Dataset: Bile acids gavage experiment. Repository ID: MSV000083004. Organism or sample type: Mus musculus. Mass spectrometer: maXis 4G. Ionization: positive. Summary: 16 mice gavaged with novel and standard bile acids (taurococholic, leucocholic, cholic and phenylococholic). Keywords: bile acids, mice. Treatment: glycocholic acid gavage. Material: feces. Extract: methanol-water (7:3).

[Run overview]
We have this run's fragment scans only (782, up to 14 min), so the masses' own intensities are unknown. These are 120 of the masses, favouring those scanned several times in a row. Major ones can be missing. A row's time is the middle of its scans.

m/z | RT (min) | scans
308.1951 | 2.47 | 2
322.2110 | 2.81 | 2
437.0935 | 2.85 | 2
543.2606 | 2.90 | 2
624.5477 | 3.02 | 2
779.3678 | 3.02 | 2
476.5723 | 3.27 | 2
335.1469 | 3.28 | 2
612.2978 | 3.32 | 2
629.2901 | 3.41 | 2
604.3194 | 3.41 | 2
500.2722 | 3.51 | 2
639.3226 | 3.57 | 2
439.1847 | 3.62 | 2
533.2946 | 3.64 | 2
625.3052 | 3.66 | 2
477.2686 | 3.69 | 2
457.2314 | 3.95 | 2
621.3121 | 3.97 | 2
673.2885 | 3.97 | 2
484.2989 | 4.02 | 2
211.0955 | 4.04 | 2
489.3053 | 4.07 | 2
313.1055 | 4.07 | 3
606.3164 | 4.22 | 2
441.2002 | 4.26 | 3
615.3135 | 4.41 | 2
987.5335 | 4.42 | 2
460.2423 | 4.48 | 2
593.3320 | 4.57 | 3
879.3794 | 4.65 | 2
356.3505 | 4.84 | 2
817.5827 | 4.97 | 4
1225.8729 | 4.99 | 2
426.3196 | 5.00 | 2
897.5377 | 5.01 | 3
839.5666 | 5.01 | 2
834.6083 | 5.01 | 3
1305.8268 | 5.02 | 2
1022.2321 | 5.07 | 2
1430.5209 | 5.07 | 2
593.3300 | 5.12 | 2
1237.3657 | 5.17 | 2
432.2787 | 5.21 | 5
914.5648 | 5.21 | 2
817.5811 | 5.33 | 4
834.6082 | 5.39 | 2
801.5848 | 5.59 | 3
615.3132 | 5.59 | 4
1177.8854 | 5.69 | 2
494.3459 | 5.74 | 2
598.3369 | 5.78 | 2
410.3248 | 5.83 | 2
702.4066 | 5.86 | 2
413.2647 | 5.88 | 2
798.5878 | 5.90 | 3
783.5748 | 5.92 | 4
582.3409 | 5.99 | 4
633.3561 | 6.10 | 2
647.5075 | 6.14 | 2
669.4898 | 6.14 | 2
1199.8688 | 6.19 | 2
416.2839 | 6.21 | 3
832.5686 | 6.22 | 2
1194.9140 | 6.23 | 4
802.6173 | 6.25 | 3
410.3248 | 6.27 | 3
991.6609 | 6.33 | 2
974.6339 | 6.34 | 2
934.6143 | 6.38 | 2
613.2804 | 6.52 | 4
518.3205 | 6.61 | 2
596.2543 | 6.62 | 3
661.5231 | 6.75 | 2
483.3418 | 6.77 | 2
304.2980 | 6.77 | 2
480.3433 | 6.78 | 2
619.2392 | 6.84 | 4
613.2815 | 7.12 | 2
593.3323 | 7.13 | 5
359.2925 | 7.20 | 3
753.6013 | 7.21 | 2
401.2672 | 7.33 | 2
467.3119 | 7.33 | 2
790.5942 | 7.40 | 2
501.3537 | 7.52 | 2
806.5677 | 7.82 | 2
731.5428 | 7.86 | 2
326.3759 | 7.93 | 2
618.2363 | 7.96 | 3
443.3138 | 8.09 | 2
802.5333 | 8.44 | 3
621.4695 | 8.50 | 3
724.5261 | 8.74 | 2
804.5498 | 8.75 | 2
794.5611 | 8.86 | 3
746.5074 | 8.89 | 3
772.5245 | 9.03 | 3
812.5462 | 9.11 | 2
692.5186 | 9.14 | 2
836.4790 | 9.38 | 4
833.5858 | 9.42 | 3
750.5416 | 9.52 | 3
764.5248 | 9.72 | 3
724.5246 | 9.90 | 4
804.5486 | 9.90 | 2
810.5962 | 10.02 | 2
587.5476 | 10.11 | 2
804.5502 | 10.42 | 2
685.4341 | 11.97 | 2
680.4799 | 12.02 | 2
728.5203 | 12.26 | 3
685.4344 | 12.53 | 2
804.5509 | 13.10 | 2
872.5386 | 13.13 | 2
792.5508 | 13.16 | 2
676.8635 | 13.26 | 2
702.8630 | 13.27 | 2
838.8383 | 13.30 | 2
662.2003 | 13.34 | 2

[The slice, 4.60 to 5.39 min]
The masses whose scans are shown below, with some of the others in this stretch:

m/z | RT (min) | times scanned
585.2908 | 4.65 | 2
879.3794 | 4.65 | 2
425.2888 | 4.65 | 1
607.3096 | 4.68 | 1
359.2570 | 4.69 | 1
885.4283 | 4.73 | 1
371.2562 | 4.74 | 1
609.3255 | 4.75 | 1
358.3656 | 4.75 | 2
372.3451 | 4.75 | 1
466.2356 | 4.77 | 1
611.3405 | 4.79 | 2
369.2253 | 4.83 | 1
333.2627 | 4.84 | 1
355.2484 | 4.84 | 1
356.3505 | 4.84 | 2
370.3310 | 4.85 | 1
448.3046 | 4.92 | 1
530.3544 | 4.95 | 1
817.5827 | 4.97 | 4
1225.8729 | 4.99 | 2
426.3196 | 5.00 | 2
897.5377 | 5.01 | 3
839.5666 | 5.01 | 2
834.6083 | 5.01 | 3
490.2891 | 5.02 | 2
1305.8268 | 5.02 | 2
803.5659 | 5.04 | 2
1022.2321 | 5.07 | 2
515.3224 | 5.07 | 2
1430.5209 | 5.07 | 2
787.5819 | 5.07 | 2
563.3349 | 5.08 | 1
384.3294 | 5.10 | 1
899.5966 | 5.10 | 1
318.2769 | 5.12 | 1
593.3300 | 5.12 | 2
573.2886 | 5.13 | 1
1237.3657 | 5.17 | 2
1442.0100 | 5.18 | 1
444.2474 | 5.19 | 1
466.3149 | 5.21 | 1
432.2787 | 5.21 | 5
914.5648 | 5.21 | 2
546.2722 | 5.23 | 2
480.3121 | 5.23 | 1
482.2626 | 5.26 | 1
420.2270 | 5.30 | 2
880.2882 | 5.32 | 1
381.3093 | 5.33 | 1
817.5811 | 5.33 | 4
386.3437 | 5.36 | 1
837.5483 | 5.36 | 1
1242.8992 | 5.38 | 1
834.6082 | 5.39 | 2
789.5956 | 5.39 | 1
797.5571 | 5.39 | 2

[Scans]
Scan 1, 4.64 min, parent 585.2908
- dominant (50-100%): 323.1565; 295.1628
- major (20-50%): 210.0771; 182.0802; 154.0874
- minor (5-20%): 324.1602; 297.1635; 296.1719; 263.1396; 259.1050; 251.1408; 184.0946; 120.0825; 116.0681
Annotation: Likely formula C30H40N4O8 ([M+H]+, ion C30H41N4O8+).
Assigned peaks: 154.0874 C8H12NO2+ | 184.0946 C7H12N4O2+• | 210.0771 C10H12NO4+ | 251.1408 C13H19N2O3+ | 259.1050 C9H15N4O5+ | 263.1396 C14H19N2O3+ | 295.1628 C10H23N4O6+ | 296.1719 C12H26NO7+ | 297.1635 C23H21+ | 323.1565 C11H23N4O7+

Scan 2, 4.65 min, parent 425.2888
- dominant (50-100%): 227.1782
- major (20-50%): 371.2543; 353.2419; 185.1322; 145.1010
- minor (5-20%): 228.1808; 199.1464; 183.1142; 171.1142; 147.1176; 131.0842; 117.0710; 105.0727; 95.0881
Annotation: Ion formula probably C24H41O6+. Class: Steroids and steroid derivatives.
Assigned peaks: 117.0710 C9H9+ | 145.1010 C11H13+ | 147.1176 C11H15+ | 185.1322 C14H17+ | 227.1782 C17H23+

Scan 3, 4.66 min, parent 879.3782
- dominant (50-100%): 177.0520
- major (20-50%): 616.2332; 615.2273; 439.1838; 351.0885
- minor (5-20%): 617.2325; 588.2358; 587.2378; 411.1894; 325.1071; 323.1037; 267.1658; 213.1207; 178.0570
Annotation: Ion formula probably C48H55N4O12+. This scan alone may not settle the call.
Assigned peaks: 177.0520 C5H9N2O5+ | 213.1207 C5H17N4O5+ | 267.1658 C9H23N4O5+

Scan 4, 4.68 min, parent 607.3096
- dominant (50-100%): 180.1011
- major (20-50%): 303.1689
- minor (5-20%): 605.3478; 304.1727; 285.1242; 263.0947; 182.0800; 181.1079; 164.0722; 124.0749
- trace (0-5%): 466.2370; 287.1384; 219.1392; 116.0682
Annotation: Likely formula C33H42N4O7 ([M+H]+, ion C33H43N4O7+). Class: Tetrapyrroles and derivatives.
Assigned peaks: 285.1242 C16H17N2O3+ | 287.1384 C16H19N2O3+

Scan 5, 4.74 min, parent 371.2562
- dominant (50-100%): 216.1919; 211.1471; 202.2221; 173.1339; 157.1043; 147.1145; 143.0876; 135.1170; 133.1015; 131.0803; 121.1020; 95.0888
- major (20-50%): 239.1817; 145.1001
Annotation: Ion formula probably C24H35O3+. Much of the strong signal is not assigned to this ion.

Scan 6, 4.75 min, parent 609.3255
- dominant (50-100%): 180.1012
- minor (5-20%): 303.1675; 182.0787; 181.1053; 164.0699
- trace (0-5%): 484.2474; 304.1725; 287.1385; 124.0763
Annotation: Likely formula C33H44N4O7 ([M+H]+, ion C33H45N4O7+). Class: Tetrapyrroles and derivatives.
Assigned peaks: 164.0699 C9H10NO2+ | 180.1012 C10H14NO2+ | 303.1675 C12H23N4O5+

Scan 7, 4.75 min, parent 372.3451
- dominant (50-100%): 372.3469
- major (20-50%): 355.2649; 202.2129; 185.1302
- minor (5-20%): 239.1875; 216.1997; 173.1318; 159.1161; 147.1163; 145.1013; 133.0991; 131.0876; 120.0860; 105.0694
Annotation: The ion is C22H46NO3+. This scan alone may not settle the call.

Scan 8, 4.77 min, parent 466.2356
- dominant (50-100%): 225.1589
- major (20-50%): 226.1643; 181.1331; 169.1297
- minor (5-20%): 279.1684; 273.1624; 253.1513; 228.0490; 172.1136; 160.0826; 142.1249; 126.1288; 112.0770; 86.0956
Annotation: Likely formula C23H35N3O5S ([M+H]+, ion C23H36N3O5S+).
Assigned peaks: 86.0956 C5H12N+ | 112.0770 C6H10NO+ | 126.1288 C8H16N+ | 172.1136 C12H14N+ | 181.1331 C10H17N2O+ | 225.1589 C12H21N2O2+ | 228.0490 C13H10NOS+

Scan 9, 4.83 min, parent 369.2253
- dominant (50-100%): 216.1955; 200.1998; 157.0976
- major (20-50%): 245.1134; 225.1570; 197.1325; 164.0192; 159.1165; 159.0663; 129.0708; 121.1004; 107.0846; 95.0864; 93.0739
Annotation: Likely formula C20H32O6 ([M+H]+, ion C20H33O6+). Much of the strong signal is not assigned to this ion.

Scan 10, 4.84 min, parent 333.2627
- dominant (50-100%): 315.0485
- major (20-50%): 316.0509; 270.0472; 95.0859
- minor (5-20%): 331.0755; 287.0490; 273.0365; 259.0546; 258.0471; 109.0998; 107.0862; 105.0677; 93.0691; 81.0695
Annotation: Ion formula probably C18H37O5+. This scan alone may not settle the call. Much of the strong signal is not assigned to this ion.

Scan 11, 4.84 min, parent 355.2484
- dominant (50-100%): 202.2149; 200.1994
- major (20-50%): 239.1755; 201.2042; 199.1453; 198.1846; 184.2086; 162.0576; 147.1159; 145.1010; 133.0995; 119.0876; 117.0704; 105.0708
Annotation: Small ions: 145.1010 C11H13+, 117.0704 C9H9+, 105.0708 C8H9+.

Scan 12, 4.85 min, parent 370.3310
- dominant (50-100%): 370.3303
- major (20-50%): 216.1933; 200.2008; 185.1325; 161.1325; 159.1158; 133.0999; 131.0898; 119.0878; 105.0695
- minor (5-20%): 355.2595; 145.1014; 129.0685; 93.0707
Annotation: Ion formula probably C22H44NO3+. This scan alone may not settle the call.

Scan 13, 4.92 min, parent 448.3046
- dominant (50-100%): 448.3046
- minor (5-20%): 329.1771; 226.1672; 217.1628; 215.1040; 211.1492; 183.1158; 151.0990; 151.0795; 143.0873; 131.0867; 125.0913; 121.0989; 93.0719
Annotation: Ion formula probably C26H42NO5+. This scan alone may not settle the call.

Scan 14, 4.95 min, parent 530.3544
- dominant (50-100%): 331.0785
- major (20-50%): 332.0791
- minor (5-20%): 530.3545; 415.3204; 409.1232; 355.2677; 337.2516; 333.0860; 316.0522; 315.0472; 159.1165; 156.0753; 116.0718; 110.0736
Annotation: The ion is C30H48N3O5+. This scan alone may not settle the call. Much of the strong signal is not assigned to this ion.

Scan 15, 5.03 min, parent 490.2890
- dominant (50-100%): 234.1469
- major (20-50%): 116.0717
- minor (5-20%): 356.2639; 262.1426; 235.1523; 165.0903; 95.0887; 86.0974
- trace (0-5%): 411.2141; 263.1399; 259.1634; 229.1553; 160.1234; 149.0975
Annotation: Ion formula probably C26H40N3O6+. This scan alone may not settle the call.
Assigned peaks: 86.0974 C5H12N+ | 116.0717 C5H10NO2+ | 149.0975 C10H13O+ | 229.1553 C11H21N2O3+ | 262.1426 C15H20NO3+

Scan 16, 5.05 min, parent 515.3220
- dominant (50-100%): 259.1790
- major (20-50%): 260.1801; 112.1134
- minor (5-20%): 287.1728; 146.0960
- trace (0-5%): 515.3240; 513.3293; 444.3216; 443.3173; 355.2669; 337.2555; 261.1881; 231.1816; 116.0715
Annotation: Likely formula C28H42N4O5 ([M+H]+, ion C28H43N4O5+). Class: Carboxylic acids and derivatives.
Assigned peaks: 112.1134 C7H14N+ | 116.0715 C5H10NO2+ | 146.0960 C10H12N+ | 231.1816 C10H23N4O2+ | 287.1728 C12H23N4O4+ | 337.2555 C24H33O+ | 515.3240 C28H43N4O5+ precursor

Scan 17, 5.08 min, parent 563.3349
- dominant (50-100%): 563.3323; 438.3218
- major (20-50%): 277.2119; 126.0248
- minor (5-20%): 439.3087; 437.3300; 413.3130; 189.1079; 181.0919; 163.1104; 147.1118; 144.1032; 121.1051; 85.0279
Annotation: Ion formula probably C27H51N2O8S+. This scan alone may not settle the call.
Candidates for C27H50N2O8S [M+H]+, with the chance of each: C[N+](C)(C)CC(CC(=O)[O-])OC(=O)CCCCCCCC=CCCCCCCCC(=O)NCCS(=O)(=O)O (in silico), p=11% | other, p=89%
Assigned peaks: 85.0279 C4H5O2+ | 126.0248 C5H6N2S+• | 144.1032 C7H14NO2+ | 147.1118 C6H15N2O2+ | 181.0919 C10H15NS+• | 277.2119 C13H29N2O4+ | 438.3218 C25H44NO5+ | 563.3323 C27H51N2O8S+ precursor

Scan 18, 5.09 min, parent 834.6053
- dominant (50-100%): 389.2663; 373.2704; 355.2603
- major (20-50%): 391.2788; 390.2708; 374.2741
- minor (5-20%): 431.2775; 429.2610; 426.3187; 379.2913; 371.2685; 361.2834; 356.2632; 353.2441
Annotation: Ion formula probably C48H84NO10+.

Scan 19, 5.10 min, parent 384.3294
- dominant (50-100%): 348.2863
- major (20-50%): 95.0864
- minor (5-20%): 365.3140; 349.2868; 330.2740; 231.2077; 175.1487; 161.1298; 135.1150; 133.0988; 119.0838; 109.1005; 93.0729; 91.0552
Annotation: Small ions: 95.0864 C7H11+, 91.0552 C7H7+.

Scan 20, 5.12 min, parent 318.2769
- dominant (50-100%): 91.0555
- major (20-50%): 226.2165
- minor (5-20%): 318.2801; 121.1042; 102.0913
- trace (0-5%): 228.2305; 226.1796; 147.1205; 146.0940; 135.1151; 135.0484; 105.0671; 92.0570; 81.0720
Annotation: Likely formula C21H36NO ([M]+, ion C21H36NO+). This scan alone may not settle the call.
Candidates for C21H36NO [M]+, with the chance of each: CC(=O)CCCCCCCCCC[N+](C)(C)Cc1ccccc1 (in silico), p=21% | other, p=79%
Assigned peaks: 91.0555 C7H7+ | 102.0913 C5H12NO+ | 226.2165 C14H28NO+ (C7H8 lost) | 318.2801 C21H36NO+ precursor

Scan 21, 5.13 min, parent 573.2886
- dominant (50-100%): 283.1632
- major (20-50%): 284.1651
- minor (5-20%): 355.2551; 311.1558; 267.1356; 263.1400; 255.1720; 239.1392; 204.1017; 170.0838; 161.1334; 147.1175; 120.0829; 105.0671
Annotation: Ion formula probably C29H41N4O8+. This scan alone may not settle the call.
Assigned peaks: 105.0671 C3H9N2O2+ | 147.1175 C11H15+ | 161.1334 C12H17+ | 170.0838 C11H10N2+• | 204.1017 C12H14NO2+ | 239.1392 C12H19N2O3+ | 255.1720 C13H23N2O3+ | 263.1400 C14H19N2O3+ | 267.1356 C13H19N2O4+

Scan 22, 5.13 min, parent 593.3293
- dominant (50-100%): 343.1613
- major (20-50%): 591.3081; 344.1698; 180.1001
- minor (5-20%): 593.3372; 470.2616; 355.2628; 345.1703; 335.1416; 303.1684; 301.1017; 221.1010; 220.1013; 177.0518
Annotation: Ion formula probably C33H45N4O6+. Class: Tetrapyrroles and derivatives.
Candidates for C33H44N4O6 [M+H]+, with the chance of each: Urobilinogen, CCC1=C(C)C(Cc2[nH]c(Cc3[nH]c(CC4NC(=O)C(C)=C4CC)c(C)c3CCC(=O)O)c(CCC(=O)O)c2C)NC1=O, p=34% | other, p=66%
Assigned peaks: 177.0518 C5H9N2O5+ | 220.1013 C15H12N2+• | 301.1017 C24H13+ | 335.1416 C20H19N2O3+ | 343.1613 C14H23N4O6+ | 344.1698 C14H24N4O6+• | 355.2628 C24H35O2+ | 593.3372 C33H45N4O6+ precursor

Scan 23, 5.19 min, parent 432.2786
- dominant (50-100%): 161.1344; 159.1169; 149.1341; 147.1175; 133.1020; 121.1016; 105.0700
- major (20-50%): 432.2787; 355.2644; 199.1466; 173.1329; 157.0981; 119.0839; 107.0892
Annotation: Ion formula probably C18H42NO10+. The call may need more than this one scan.

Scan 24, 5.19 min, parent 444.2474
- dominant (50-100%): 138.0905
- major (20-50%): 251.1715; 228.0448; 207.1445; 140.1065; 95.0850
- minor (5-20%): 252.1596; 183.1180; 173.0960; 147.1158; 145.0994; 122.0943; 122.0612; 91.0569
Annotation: Small ions: 122.0612 C7H8NO+.

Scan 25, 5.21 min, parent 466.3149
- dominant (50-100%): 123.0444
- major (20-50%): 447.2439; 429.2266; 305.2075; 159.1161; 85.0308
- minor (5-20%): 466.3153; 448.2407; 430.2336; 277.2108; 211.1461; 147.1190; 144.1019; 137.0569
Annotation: Ion formula probably C26H44NO6+. Much of the strong signal is not assigned to this ion.

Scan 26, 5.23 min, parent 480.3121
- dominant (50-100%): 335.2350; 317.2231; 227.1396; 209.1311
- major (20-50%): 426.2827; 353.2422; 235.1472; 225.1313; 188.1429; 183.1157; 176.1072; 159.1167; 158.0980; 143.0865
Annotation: Ion formula probably C27H46NO4S+.
Candidates, with the chance of each: CSCCNC(=O)CCC(C)C1CCC2C3C(=O)CC4CC(O)CCC4(C)C3CC(O)C12C as [M+H]+, p=7% | C=C1C(=CC=C2CCCC3(C)C(C(C)CCS(=O)(=O)C(C)(C)C)=CCC23)CC(O)CC1O as [M+NH4]+, p=5% | other, p=88%
Assigned peaks: 143.0865 C11H11+ | 159.1167 C12H15+ | 176.1072 C11H14NO+ | 183.1157 C14H15+ | 188.1429 C13H18N+ | 225.1313 C13H21OS+ | 235.1472 C18H19+ | 335.2350 C24H31O+ | 426.2827 C27H40NOS+ (3 H2O lost)

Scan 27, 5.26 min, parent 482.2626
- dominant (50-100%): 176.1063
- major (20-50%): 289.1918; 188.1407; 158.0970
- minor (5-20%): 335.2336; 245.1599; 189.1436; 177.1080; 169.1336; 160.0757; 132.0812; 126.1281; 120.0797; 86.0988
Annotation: Small ions: 158.0970 C11H12N+, 132.0812 C9H10N+, 126.1281 C8H16N+.

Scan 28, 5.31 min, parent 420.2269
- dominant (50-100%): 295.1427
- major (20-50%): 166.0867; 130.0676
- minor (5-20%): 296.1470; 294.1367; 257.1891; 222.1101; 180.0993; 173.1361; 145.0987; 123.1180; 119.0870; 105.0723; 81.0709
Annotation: Small ions: 123.1180 C9H15+, 81.0709 C6H9+.

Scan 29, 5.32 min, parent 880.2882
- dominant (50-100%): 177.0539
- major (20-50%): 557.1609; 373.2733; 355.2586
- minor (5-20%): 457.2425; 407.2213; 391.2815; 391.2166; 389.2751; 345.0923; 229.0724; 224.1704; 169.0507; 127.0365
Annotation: Ion formula probably C40H50NO21+. This scan alone may not settle the call.
Assigned peaks: 169.0507 C8H9O4+ | 177.0539 C10H9O3+ | 229.0724 C10H13O6+ | 345.0923 C25H13O2+ | 373.2733 C24H37O3+ | 407.2213 C26H31O4+ | 457.2425 C23H37O9+

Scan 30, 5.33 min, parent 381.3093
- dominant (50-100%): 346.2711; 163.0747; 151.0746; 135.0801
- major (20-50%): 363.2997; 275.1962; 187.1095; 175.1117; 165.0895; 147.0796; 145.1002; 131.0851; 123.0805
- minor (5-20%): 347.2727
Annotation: Ion formula probably C22H41N2O3+.
Assigned peaks: 123.0805 C8H11O+ | 131.0851 C10H11+ | 135.0801 C9H11O+ | 145.1002 C11H13+ | 147.0796 C10H11O+ | 151.0746 C9H11O2+ | 163.0747 C10H11O2+ | 175.1117 C12H15O+ | 363.2997 C22H39N2O2+ (H2O lost)

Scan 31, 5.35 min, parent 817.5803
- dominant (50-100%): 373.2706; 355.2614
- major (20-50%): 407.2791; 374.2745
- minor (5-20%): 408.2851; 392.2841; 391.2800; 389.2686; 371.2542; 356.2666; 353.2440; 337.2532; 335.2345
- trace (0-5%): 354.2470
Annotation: The ion is C48H81O10+. This scan alone may not settle the call.

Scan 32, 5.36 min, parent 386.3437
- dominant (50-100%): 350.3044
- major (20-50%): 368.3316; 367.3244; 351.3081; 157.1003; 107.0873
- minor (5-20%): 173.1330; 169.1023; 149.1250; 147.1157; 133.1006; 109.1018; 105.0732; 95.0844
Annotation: Small ions: 173.1330 C13H17+, 169.1023 C13H13+, 109.1018 C8H13+.

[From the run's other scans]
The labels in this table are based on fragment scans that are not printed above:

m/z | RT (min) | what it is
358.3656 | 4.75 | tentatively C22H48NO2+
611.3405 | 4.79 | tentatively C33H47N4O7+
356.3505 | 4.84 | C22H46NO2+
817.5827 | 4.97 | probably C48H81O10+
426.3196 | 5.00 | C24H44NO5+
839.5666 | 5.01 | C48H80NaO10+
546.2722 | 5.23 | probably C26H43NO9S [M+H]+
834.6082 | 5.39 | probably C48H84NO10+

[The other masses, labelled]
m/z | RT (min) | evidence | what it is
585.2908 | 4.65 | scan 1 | probably C30H40N4O8 [M+H]+
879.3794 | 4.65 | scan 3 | tentatively C48H55N4O12+
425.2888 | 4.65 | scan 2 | tentatively C24H41O6+
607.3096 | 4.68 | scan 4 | probably C33H42N4O7 [M+H]+
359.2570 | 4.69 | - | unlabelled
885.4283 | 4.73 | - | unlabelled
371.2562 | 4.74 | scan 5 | tentatively C24H35O3+ (the spectrum may be mixed)
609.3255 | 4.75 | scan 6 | probably C33H44N4O7 [M+H]+
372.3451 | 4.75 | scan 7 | probably C22H46NO3+
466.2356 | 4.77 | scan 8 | probably C23H35N3O5S [M+H]+
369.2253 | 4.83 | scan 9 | probably C20H32O6 [M+H]+ (the spectrum may be mixed)
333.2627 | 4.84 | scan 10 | tentatively C18H37O5+ (the spectrum may be mixed)
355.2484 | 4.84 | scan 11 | unlabelled
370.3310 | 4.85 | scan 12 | tentatively C22H44NO3+
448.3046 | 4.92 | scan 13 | tentatively C26H42NO5+
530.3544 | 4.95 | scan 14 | probably C30H48N3O5+ (the spectrum may be mixed)
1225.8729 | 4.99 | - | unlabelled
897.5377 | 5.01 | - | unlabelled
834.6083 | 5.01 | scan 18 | tentatively C48H84NO10+
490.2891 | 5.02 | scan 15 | tentatively C26H40N3O6+
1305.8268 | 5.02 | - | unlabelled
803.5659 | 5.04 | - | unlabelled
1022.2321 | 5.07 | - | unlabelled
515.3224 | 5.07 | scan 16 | probably C28H42N4O5 [M+H]+
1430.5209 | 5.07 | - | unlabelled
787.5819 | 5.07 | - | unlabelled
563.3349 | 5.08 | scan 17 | tentatively C27H51N2O8S+
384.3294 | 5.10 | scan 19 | unlabelled
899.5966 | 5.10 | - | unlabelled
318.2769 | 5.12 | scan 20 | probably C21H36NO [M]+
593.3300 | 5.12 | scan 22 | tentatively C33H45N4O6+
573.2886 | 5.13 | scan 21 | tentatively C29H41N4O8+
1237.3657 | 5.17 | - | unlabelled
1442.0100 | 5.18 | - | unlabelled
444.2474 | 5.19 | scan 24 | unlabelled
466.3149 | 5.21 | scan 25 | tentatively C26H44NO6+ (the spectrum may be mixed)
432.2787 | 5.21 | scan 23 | tentatively C18H42NO10+
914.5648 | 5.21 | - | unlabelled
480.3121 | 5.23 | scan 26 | tentatively C27H46NO4S+
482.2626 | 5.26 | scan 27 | unlabelled
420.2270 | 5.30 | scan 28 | unlabelled
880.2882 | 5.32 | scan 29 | tentatively C40H50NO21+
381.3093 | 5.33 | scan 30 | tentatively C22H41N2O3+
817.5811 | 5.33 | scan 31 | probably C48H81O10+
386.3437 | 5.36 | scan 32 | unlabelled
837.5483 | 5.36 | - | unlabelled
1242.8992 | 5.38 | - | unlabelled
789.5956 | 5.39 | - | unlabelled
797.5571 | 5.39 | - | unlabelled